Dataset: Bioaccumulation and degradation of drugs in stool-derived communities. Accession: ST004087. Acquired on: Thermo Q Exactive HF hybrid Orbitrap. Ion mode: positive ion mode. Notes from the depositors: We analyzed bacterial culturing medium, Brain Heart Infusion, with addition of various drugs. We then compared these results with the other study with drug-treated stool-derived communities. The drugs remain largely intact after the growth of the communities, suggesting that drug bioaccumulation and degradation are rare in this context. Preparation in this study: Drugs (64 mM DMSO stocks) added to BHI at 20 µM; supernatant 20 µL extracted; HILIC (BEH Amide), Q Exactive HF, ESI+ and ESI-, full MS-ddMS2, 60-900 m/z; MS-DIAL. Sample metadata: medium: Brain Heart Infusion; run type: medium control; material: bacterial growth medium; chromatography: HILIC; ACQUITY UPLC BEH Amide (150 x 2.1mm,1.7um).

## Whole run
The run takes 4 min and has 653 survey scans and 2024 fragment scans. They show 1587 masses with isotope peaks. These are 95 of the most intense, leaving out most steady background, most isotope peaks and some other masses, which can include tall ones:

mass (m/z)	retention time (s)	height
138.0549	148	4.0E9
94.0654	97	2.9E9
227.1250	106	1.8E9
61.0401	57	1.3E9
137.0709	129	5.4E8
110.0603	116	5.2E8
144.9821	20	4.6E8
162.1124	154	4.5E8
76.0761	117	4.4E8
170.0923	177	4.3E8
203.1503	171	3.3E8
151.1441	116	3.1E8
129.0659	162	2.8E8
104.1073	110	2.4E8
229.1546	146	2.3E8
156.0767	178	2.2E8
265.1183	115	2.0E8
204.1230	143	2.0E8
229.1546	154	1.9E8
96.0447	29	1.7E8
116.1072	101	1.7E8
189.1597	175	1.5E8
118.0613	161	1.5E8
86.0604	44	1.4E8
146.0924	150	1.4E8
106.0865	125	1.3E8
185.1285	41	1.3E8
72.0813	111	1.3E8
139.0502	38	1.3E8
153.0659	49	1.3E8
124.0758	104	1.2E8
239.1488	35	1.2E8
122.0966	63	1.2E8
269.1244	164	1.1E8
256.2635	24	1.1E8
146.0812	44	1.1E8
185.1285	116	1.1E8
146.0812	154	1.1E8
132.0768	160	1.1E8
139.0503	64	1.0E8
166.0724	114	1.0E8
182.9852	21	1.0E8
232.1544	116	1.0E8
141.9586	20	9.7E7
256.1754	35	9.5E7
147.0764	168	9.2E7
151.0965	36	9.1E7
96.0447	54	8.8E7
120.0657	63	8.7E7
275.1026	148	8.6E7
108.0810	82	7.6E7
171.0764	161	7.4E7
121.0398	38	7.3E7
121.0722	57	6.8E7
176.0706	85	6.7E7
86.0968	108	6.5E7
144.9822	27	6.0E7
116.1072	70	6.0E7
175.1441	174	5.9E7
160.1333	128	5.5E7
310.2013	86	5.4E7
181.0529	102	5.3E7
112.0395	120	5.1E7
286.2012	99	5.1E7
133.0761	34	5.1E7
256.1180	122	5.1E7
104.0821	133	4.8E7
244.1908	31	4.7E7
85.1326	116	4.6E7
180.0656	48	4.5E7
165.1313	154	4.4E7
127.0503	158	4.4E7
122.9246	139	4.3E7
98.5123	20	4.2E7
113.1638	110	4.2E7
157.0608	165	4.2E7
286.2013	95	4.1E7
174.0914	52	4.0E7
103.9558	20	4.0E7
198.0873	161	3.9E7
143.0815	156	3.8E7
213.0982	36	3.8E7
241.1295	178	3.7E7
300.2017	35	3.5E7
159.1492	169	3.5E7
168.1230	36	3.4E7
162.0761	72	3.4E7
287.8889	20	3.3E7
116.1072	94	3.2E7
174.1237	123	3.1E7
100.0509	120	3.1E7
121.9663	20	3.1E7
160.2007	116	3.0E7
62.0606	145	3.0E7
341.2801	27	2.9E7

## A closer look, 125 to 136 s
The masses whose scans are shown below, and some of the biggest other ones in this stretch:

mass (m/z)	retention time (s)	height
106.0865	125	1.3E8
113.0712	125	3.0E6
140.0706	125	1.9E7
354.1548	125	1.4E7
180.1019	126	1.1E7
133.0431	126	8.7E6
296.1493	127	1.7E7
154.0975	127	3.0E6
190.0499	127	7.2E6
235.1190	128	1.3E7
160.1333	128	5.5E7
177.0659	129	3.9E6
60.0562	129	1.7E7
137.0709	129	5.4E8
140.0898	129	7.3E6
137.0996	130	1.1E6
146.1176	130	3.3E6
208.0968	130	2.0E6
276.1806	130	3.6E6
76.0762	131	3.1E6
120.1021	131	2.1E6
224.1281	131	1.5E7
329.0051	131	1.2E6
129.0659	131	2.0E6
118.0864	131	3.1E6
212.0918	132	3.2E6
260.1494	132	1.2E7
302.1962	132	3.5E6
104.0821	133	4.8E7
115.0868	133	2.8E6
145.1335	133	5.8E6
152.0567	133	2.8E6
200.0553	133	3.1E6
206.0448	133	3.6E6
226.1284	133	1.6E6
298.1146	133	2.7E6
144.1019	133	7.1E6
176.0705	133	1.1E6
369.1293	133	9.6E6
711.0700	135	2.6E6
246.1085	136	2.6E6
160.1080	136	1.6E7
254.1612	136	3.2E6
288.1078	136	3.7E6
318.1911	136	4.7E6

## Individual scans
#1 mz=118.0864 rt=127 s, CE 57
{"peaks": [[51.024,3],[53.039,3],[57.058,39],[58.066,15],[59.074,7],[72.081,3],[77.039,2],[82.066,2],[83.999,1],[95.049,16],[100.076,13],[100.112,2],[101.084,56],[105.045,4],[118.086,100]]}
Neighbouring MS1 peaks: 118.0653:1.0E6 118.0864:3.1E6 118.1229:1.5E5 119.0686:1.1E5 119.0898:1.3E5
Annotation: Composition C5H12NO2+; not identified further.
Peak assignments: 51.024 C4H3+; 53.039 C4H5+; 58.066 C3H8N+; 72.081 C4H10N+; 82.066 C5H8N+; 100.076 C5H10NO+; 118.086 C5H12NO2+ (precursor)

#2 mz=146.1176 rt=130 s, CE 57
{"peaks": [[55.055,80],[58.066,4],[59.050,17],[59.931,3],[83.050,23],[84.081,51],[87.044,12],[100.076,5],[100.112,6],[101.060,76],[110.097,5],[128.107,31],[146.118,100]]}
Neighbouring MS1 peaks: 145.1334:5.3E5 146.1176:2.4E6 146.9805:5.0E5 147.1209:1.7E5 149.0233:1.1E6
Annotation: Composition C7H16NO2+; not identified further.
Peak assignments: 55.055 C4H7+; 58.066 C3H8N+; 59.050 C3H7O+; 83.050 C5H7O+; 84.081 C5H10N+; 87.044 C4H7O2+; 100.076 C5H10NO+; 100.112 C6H14N+; 101.060 C5H9O2+; 110.097 C7H12N+; 128.107 C7H14NO+; 146.118 C7H16NO2+ (precursor)

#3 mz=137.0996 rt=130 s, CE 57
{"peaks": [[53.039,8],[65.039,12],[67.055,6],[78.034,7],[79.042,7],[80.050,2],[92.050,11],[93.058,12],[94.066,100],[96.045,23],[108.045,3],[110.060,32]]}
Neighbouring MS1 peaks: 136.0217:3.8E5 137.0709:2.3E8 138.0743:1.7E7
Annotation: No formula scored well. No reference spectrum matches. The spectrum may be mixed.

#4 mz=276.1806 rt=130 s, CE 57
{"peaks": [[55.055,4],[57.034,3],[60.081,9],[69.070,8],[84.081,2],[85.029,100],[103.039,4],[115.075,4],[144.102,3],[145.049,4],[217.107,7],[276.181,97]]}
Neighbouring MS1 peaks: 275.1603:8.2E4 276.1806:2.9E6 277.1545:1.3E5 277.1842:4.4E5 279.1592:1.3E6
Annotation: Lipid: CAR 6:0;O (C13H25NO5, [M+H]+). Only the carbons, unsaturation and extra oxygens of the chain are known.
Peak assignments: 60.081 C3H10N+; 69.070 C5H9+; 85.029 C4H5O2+; 103.039 C4H7O3+; 145.049 C6H9O4+; 217.107 C10H17O5+; 276.181 C13H26NO5+ (precursor)

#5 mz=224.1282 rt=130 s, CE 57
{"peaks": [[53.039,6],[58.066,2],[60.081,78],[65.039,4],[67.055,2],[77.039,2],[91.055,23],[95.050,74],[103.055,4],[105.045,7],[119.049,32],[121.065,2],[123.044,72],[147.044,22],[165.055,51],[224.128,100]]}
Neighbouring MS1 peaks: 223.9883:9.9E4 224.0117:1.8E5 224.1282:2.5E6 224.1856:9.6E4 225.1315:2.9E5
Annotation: [M]+ of C12H18NO3, probably tyrosine betaine, C[N+](C)(C)C(Cc1ccc(O)cc1)C(=O)O. Class: Carboxylic acids and derivatives.
Peak assignments: 53.039 C4H5+; 60.081 C3H10N+ protonated trimethylamine; 65.039 C5H5+; 91.055 C7H7+ benzyl/tropylium; 95.050 C6H7O+; 103.055 C8H7+; 119.049 C8H7O+; 123.044 C7H7O2+; 147.044 C9H7O2+; 165.055 C9H9O3+; 224.128 C12H18NO3+ (precursor)
Structure candidates for C12H18NO3 [M]+, most likely first: tyrosine betaine, C[N+](C)(C)C(Cc1ccc(O)cc1)C(=O)O 75%; other 25%

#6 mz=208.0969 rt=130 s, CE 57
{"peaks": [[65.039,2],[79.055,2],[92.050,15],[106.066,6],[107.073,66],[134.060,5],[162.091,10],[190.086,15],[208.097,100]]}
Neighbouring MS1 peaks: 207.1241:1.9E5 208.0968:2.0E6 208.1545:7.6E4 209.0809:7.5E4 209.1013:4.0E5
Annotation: Likely formula C11H13NO3 ([M+H]+, ion C11H14NO3+).
Peak assignments: 92.050 C6H6N+; 106.066 C7H8N+; 107.073 C7H9N+•; 134.060 C8H8NO+; 162.091 C10H12NO+; 190.086 C11H12NO2+; 208.097 C11H14NO3+ (precursor)

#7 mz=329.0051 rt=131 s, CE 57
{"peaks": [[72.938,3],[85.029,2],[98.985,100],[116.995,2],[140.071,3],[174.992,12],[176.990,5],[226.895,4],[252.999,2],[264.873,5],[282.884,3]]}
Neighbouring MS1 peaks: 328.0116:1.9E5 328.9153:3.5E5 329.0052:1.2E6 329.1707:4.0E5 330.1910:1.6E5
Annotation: Tentative composition C9H19Cl3O4P+. Class: Organic phosphoric acids and derivatives. The selected precursor is its M+2 isotope peak.

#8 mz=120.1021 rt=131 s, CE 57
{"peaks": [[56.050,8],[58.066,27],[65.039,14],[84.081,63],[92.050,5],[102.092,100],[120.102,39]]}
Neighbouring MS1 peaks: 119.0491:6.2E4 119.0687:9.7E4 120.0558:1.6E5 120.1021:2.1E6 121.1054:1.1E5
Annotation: Likely formula C5H13NO2 ([M+H]+, ion C5H14NO2+).
Peak assignments: 56.050 C3H6N+; 58.066 C3H8N+; 84.081 C5H10N+; 102.092 C5H12NO+; 120.102 C5H14NO2+ (precursor)
Structure candidates for C5H13NO2 [M+H]+, most likely first: 3-(ethylamino)propane-1,2-diol, CCNCC(O)CO 16%; other 84%

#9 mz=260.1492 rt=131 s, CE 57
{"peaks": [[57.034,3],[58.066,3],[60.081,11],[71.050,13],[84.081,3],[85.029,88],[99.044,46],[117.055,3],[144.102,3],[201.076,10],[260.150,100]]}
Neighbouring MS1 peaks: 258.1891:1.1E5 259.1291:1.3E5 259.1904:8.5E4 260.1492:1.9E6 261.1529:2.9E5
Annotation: Level 3: CAR 5:1;O | C12H21NO5 | [M+H]+.
Peak assignments: 60.081 C3H10N+; 71.050 C4H7O+; 85.029 C4H5O2+; 99.044 C5H7O2+; 201.076 C9H13O5+; 260.150 C12H22NO5+ (precursor)

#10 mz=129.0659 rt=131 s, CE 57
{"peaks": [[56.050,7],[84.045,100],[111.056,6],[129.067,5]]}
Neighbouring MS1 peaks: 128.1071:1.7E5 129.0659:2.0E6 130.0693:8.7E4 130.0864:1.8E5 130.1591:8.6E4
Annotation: Composition C5H9N2O2+; not identified further.
Peak assignments: 56.050 C3H6N+; 84.045 C4H6NO+; 111.056 C5H7N2O+; 129.067 C5H9N2O2+ (precursor)

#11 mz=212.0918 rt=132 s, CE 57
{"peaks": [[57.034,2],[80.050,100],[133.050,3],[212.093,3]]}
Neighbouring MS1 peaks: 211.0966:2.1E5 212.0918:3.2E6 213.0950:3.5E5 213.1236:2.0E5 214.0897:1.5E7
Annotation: Composition C10H14NO4+; not identified further.
Peak assignments: 80.050 C5H6N+; 212.093 C10H14NO4+ (precursor)

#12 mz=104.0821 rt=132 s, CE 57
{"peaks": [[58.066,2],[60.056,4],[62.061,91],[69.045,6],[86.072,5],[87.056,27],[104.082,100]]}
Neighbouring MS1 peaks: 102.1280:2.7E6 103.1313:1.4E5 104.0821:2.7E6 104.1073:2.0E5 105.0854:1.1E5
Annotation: Composition C3H10N3O+; not identified further. Class: Organonitrogen compounds.
Peak assignments: 62.061 C2H8NO+; 69.045 C3H5N2+; 86.072 C3H8N3+; 87.056 C3H7N2O+; 104.082 C3H10N3O+ (precursor)

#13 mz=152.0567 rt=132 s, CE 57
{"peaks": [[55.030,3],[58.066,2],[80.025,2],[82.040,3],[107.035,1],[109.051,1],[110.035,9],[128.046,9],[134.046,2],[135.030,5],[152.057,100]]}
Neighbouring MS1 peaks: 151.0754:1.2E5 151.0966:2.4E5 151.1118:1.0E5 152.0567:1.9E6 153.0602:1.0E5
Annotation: Composition C5H6N5O+; not identified further. Class: Imidazopyrimidines.
Peak assignments: 55.030 C2H3N2+; 80.025 C3H2N3+; 82.040 C3H4N3+; 107.035 C4H3N4+; 109.051 C4H5N4+; 110.035 C4H4N3O+; 134.046 C5H4N5+; 135.030 C5H3N4O+; 152.057 C5H6N5O+ (precursor)

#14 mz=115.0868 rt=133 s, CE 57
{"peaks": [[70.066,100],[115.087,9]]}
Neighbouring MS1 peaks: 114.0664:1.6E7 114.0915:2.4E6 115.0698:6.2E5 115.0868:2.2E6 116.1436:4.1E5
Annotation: Composition C5H11N2O+; not identified further. Class: Carboxylic acids and derivatives. A better scan would help confirm this.
Peak assignments: 70.066 C4H8N+; 115.087 C5H11N2O+ (precursor)
Structure candidates, most likely first: 3-aminopiperidin-2-one, NC1CCCNC1=O as [M+H]+ 31%; Ornithine, NCCCC(N)C(=O)O as [M+H-H2O]+ 25%; prolinamide, NC(=O)C1CCCN1 as [M+H]+ 6%; other 38%

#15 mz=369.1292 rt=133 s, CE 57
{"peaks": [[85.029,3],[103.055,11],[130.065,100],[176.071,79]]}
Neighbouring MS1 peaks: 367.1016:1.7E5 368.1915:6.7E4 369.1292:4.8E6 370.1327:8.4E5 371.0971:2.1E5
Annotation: Formula only (level 4): C16H20N2O8, [M+H]+.
Peak assignments: 103.055 C8H7+; 130.065 C9H8N+; 176.071 C10H10NO2+

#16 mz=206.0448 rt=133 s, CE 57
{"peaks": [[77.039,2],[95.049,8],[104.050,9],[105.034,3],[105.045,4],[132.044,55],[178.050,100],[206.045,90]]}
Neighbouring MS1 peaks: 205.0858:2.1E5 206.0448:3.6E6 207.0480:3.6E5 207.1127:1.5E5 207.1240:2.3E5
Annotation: Putatively xanthurenic acid (C10H7NO4, [M+H]+): O=C(O)c1cc(=O)c2cccc(O)c2[nH]1. Class: Organoheterocyclic compounds / Quinolines and derivatives.
Peak assignments: 77.039 C6H5+ phenyl; 104.050 C7H6N+; 105.034 C7H5O+; 132.044 C8H6NO+; 178.050 C9H8NO3+; 206.045 C10H8NO4+ (precursor)

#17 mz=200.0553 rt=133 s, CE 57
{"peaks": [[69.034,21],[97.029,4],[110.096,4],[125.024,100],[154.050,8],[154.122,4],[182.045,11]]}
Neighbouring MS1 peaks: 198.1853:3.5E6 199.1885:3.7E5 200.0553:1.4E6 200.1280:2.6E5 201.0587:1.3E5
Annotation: Likely formula C8H9NO5 ([M+H]+, ion C8H10NO5+). Class: Carboxylic acids and derivatives.
Peak assignments: 69.034 C4H5O+; 125.024 C6H5O3+; 154.050 C7H8NO3+; 182.045 C8H8NO4+
Structure candidates for C8H9NO5 [M+H]+, most likely first: 5-(Hydroxymethyl-2-furoyl)glycine, O=C(O)CNC(=O)c1ccc(CO)o1 28%; other 72%

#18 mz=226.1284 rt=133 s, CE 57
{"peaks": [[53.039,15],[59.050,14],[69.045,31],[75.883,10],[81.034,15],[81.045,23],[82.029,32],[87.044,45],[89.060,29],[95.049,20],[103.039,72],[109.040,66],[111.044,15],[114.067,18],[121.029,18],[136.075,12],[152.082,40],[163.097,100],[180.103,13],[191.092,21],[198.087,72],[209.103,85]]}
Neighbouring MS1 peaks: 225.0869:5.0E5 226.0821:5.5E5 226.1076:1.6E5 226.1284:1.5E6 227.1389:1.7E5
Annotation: Tentative composition C8H20NO6+.
Peak assignments: 53.039 C4H5+; 59.050 C3H7O+; 81.034 C5H5O+; 82.029 C4H4NO+; 87.044 C4H7O2+; 89.060 C4H9O2+; 95.049 C6H7O+; 103.039 C4H7O3+; 121.029 C7H5O2+; 163.097 C7H15O4+; 191.092 C8H15O5+; 209.103 C8H17O6+

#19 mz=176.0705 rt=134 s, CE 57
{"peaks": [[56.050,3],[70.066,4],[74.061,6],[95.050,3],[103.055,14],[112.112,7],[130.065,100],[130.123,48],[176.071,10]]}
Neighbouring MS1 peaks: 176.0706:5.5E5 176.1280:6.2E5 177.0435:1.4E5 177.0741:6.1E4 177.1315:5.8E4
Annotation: Comes out with scan 15, whose fragments include this mass, so it may be a piece broken off in the ion source. Going by this scan only: [M+H]+ of C10H9NO2; best candidate, uncertain: Indole-3-acetic acid, O=C(O)Cc1c[nH]c2ccccc12. The spectrum may be mixed.
Peak assignments: 103.055 C8H7+; 130.065 C9H8N+; 176.071 C10H10NO2+ (precursor)
Structure candidates for C10H9NO2 [M+H]+, most likely first: Indole-3-acetic acid, O=C(O)Cc1c[nH]c2ccccc12 57%; other 43%

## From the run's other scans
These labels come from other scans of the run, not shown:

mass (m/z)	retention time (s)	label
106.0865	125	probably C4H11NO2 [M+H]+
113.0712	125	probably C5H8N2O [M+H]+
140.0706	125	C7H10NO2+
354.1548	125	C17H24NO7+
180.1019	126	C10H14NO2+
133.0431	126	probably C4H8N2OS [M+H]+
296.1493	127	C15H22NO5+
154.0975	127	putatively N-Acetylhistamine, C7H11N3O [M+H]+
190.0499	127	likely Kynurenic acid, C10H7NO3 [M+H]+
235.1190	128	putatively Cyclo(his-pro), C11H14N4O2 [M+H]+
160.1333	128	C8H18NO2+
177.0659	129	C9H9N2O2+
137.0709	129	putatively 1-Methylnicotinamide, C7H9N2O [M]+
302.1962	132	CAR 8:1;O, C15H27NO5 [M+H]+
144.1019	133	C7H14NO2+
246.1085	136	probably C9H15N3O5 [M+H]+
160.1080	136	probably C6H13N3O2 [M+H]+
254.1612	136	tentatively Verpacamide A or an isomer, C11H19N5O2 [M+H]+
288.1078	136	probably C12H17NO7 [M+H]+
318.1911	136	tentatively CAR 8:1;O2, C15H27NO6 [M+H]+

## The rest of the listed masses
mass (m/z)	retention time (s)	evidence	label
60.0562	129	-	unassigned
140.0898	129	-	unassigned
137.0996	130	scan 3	unassigned
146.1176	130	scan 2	C7H16NO2+
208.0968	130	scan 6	probably C11H13NO3 [M+H]+
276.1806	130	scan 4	CAR 6:0;O, C13H25NO5 [M+H]+
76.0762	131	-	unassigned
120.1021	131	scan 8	probably C5H13NO2 [M+H]+
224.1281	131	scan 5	likely tyrosine betaine, C12H18NO3 [M]+
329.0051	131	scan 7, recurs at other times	perhaps an isotope peak of C9H19Cl3O4P+ (perhaps background, or a peak's tail)
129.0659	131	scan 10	C5H9N2O2+
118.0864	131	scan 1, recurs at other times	C5H12NO2+ (perhaps background, or a peak's tail)
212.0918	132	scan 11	C10H14NO4+
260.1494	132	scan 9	CAR 5:1;O, C12H21NO5 [M+H]+
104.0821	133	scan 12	C3H10N3O+
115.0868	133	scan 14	probably C5H11N2O+
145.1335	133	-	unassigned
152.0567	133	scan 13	C5H6N5O+
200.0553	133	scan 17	probably C8H9NO5 [M+H]+
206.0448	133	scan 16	putatively xanthurenic acid, C10H7NO4 [M+H]+
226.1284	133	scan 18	tentatively C8H20NO6+
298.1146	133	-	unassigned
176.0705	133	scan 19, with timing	tentatively Indole-3-acetic acid, C10H9NO2 [M+H]+ (the spectrum may be mixed), though it may just be an in-source fragment of the molecule that gives 369.1293 (C16H20N2O8)
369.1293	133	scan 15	probably C16H20N2O8 [M+H]+
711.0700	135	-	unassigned